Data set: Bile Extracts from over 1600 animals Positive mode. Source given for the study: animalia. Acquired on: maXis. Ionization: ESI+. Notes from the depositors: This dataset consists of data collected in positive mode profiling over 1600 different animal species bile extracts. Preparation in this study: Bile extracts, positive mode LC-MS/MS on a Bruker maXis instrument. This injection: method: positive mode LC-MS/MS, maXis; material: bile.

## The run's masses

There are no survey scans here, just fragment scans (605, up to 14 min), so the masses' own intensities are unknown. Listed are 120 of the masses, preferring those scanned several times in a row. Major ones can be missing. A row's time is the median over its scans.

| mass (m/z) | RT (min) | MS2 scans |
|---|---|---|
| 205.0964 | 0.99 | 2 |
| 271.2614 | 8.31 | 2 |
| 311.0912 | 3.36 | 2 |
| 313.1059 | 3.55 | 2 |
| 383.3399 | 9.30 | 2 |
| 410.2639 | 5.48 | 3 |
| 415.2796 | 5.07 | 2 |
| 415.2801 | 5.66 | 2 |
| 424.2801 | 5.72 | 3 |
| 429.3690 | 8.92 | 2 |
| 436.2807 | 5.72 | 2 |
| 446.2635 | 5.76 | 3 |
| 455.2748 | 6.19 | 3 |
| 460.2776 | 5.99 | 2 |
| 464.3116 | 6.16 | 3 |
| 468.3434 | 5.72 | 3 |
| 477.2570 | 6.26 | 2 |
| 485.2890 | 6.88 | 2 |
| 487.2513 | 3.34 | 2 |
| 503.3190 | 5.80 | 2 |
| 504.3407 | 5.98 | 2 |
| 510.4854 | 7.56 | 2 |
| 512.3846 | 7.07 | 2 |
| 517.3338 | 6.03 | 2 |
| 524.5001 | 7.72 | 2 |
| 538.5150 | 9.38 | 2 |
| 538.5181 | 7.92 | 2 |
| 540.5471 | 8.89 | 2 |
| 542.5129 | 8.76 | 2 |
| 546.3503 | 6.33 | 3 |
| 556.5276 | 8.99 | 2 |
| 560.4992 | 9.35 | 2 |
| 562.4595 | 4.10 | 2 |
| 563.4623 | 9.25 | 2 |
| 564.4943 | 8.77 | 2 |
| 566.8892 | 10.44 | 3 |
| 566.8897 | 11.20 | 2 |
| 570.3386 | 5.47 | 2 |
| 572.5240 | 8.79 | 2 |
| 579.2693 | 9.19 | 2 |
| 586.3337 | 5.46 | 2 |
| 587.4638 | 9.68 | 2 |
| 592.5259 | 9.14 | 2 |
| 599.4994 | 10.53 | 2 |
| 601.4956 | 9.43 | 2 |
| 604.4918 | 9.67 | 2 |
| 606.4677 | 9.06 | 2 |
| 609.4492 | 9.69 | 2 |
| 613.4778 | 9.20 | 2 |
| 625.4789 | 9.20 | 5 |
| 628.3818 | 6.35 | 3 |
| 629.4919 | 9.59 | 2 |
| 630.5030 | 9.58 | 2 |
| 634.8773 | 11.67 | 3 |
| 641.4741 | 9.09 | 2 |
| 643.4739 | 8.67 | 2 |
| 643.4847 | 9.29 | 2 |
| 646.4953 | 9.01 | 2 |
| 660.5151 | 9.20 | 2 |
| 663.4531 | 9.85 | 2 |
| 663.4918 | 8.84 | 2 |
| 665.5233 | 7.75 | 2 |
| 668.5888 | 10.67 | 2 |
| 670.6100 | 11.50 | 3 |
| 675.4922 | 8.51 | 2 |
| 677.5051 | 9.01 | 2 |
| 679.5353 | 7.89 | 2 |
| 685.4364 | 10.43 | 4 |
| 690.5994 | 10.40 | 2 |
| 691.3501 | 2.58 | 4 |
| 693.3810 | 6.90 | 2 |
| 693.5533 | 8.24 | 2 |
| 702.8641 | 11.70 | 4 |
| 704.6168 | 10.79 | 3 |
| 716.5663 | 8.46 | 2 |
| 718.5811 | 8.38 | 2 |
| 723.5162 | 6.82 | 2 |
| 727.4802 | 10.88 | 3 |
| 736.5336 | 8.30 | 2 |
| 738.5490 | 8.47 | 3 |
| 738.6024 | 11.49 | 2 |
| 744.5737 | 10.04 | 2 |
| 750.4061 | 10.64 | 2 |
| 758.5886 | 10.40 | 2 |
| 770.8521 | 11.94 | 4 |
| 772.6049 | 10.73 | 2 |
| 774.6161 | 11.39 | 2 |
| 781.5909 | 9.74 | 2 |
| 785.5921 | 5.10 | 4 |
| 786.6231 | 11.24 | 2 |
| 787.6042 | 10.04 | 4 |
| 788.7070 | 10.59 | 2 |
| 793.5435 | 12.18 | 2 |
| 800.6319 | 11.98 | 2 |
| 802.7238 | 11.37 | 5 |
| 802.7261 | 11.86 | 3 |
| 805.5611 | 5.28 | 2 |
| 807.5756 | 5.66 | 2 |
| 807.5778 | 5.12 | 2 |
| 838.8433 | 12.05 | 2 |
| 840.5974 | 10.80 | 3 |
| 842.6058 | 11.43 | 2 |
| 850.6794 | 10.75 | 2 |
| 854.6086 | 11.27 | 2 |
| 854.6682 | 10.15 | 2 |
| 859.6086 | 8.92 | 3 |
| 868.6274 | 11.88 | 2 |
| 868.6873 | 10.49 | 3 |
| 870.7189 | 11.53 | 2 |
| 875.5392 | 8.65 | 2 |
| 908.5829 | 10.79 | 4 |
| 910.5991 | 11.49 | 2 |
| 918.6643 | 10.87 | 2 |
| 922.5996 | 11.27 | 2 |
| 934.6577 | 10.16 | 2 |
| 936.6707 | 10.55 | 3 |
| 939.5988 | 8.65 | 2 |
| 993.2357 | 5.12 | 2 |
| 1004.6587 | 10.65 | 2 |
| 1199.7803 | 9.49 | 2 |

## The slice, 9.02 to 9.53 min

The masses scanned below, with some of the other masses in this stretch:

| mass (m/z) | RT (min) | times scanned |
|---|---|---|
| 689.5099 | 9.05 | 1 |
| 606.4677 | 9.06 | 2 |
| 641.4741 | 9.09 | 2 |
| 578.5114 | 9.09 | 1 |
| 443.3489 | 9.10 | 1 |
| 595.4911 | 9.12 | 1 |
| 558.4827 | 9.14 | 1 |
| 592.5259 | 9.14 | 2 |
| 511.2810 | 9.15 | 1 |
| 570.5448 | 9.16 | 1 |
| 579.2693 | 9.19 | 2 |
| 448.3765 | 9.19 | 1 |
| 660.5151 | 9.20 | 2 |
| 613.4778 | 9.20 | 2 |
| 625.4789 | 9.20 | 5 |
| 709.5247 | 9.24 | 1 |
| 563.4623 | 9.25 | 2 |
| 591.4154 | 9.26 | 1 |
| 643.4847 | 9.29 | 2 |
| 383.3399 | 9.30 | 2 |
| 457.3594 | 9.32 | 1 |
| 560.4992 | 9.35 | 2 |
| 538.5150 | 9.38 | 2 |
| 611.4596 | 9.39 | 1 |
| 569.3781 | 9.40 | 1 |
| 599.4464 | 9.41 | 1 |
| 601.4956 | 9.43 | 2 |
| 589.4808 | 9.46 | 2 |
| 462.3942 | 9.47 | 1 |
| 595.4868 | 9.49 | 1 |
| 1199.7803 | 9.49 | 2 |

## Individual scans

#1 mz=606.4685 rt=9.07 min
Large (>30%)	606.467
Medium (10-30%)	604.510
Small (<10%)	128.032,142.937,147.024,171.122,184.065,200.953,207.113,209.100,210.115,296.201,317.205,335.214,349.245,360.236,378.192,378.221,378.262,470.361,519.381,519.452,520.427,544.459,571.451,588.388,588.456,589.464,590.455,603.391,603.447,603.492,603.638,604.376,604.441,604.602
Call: Ion formula probably C36H64NO6+.

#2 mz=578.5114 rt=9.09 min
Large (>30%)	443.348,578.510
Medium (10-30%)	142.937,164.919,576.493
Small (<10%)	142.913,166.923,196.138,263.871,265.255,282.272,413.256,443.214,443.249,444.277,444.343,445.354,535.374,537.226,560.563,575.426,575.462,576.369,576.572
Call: Ion formula probably C34H69NNaO4+. Another ion of the same compound would help confirm this.

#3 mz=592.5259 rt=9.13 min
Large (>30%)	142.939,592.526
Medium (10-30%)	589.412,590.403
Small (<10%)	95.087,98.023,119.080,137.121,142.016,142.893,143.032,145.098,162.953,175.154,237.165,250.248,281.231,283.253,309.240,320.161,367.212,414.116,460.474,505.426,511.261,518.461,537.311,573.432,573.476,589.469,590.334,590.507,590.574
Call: Ion formula C35H71NNaO4+; adduct and structure open. Another ion of the same compound would help confirm this.

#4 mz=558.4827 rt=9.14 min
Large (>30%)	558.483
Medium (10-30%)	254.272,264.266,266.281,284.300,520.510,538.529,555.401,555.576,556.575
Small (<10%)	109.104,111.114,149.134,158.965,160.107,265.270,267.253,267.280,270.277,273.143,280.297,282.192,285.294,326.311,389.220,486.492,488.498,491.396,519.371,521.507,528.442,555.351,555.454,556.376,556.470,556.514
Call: Ion formula probably C36H64NO3+. A better scan would help confirm this.

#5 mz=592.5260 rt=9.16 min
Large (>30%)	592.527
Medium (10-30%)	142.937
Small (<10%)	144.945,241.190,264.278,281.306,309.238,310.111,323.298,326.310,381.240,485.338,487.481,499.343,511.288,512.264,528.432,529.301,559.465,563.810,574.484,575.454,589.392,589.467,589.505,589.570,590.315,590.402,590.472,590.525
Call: Ion formula C35H71NNaO4+; adduct and structure open. Another ion of the same compound would help confirm this.

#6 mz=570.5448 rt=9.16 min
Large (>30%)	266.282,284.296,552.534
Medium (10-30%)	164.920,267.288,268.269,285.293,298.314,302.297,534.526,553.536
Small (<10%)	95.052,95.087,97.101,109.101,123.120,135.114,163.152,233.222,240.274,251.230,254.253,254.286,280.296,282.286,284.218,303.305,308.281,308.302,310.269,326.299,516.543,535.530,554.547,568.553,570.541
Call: [M+H]+ of Cer 35:0;O3, C35H71NO4. Estimated probability 0.94.
Annotated peaks: 97.101 = C7H13+; 109.101 = C8H13+; 254.286 = C17H36N+; 266.282 = C18H36N+; 284.296 = C18H38NO+; 303.305 = C22H39+; 534.526 = C35H68NO2+; 552.534 = C35H70NO3+; 570.541 = C35H72NO4+ (precursor)

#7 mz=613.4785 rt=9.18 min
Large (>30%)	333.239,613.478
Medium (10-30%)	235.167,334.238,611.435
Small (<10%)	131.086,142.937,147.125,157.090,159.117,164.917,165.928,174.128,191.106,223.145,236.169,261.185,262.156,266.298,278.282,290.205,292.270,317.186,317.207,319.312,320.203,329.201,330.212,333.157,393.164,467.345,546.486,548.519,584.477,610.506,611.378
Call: Ion formula probably C39H65O5+.

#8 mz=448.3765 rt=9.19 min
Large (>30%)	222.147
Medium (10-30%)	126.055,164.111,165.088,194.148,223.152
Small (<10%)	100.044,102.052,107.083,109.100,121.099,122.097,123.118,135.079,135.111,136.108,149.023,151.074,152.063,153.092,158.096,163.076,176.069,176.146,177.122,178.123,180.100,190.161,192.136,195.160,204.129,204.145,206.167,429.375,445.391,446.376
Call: Ion formula probably C28H50NO3+. Estimated probability 0.56.
Annotated peaks: 109.100 = C8H13+; 122.097 = C8H12N+; 126.055 = C6H8NO2+; 135.079 = C9H11O+; 149.023 = C8H5O3+; 151.074 = C9H11O2+; 153.092 = C9H13O2+; 158.096 = C11H12N+; 163.076 = C10H11O2+; 176.069 = C10H10NO2+; 178.123 = C11H16NO+; 180.100 = C10H14NO2+; 192.136 = C12H18NO+; 222.147 = C13H20NO2+

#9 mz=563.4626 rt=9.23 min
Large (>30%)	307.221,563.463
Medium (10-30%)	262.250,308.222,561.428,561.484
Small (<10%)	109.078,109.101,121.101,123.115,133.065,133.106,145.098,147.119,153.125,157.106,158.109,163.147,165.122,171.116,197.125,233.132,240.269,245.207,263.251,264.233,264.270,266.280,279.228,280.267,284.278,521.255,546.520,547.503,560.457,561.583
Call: Low-mass fragments fit 171.116 C13H15+, 165.122 C6H17N2O3+, 121.101 C9H13+. No confident formula. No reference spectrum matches.

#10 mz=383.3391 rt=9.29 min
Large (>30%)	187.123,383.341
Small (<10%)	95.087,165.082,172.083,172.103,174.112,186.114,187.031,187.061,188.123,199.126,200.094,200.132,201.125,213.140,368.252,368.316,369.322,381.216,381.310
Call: Ion formula C26H43N2+; adduct and structure open. A better scan would help confirm this. Estimated probability 0.98.
Annotated peaks: 187.123 = C12H15N2+; 213.140 = C14H17N2+; 383.341 = C26H43N2+ (precursor)

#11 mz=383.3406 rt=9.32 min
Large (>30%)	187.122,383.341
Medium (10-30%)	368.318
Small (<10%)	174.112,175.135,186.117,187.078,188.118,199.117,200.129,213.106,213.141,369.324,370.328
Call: Ion formula C26H43N2+; adduct and structure open. Estimated probability 1.00.
Annotated peaks: 187.122 = C12H15N2+; 383.341 = C26H43N2+ (precursor)

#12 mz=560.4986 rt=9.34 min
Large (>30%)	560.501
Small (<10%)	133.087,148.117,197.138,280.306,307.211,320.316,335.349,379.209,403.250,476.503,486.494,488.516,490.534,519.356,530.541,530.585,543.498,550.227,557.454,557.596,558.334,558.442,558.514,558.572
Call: Ion formula C34H67NNaO3+; adduct and structure open. Another ion of the same compound would help confirm this.

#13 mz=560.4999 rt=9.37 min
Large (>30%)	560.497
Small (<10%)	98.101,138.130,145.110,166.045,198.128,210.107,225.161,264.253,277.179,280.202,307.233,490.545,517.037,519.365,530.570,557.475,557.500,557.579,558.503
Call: Ion formula C34H67NNaO3+; adduct and structure open. Another ion of the same compound would help confirm this.

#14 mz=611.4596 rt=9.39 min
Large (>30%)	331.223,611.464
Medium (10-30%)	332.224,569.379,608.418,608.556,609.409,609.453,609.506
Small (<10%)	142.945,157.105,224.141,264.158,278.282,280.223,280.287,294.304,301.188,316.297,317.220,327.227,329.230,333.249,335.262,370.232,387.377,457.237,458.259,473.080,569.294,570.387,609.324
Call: Ion formula probably C37H64NaO5+. A better scan would help confirm this.

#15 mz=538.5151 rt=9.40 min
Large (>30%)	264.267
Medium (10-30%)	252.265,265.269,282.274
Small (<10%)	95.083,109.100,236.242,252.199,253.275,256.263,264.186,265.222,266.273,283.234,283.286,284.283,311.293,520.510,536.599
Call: Lipid Cer 18:1;O2/16:0 (C34H67NO3, [M+H]+), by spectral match.
Annotated peaks: 256.263 = C16H34NO+; 264.267 = C18H34N+; 520.510 = C34H66NO2+

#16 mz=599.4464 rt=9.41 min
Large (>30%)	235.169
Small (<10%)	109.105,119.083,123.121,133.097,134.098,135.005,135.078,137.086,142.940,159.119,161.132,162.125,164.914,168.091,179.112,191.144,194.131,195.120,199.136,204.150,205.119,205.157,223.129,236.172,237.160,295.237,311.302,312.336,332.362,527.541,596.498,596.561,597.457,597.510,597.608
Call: Low-mass fragments fit 161.132 C12H17+. Ranked ion formulas (unconfirmed): C32H64NaO8+, score 0.10. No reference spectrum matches.

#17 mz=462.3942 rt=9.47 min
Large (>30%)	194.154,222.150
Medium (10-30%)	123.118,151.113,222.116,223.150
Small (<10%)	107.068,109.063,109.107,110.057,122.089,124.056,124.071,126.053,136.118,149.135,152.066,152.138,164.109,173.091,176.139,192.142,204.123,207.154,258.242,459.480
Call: Low-mass fragments fit 151.113 C10H15O+. Ranked ion formulas (unconfirmed): C26H56NO3S+, score 0.12. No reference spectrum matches.

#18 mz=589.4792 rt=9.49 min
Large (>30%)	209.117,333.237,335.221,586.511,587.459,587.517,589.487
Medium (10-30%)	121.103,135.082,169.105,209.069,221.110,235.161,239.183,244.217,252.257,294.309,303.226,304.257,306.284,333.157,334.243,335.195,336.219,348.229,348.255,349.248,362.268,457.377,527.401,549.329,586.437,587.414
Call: Ion formula probably C37H65O5+. Another ion of the same compound would help confirm this. Much of the strong signal is not assigned to this ion.

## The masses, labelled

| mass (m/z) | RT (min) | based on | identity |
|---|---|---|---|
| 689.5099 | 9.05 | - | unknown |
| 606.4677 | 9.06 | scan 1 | tentatively C36H64NO6+ |
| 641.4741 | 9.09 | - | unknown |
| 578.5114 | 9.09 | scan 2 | tentatively C34H69NNaO4+ |
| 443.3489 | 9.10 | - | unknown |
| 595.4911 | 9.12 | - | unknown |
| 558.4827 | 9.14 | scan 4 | tentatively C36H64NO3+ |
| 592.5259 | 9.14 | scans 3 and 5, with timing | probably [M+Na]+ of the molecule that gives 570.5448 (Cer 35:0;O3) |
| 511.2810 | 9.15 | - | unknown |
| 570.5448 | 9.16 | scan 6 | Cer 35:0;O3, C35H71NO4 [M+H]+ |
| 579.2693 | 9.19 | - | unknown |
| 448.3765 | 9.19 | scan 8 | tentatively C28H50NO3+ |
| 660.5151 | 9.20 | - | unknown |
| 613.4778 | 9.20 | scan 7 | tentatively C39H65O5+ |
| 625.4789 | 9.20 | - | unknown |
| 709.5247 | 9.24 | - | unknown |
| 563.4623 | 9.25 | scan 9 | unknown |
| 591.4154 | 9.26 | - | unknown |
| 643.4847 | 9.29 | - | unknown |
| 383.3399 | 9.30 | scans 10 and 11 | probably C26H43N2+ |
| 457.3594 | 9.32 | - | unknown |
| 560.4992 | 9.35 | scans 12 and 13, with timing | probably [M+Na]+ of the molecule that gives 538.5150 (putatively Cer 18:1;O2/16:0) |
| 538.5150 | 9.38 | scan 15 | putatively Cer 18:1;O2/16:0, C34H67NO3 [M+H]+ |
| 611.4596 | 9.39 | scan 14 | tentatively C37H64NaO5+ |
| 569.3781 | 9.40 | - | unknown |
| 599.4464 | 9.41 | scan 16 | unknown |
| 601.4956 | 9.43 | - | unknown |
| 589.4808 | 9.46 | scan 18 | tentatively C37H65O5+ (the spectrum may be mixed) |
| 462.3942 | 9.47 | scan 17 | unknown |
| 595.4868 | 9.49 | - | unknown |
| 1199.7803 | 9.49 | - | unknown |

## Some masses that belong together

- At 9.16 min, 2 masses probably come from one molecule, Cer 35:0;O3 (C35H71NO4): 570.5448 [M+H]+ and 592.5259 [M+Na]+.
- At 9.38 min, 2 masses probably come from one molecule, putatively Cer 18:1;O2/16:0 (C34H67NO3): 538.5150 [M+H]+ and 560.4992 [M+Na]+.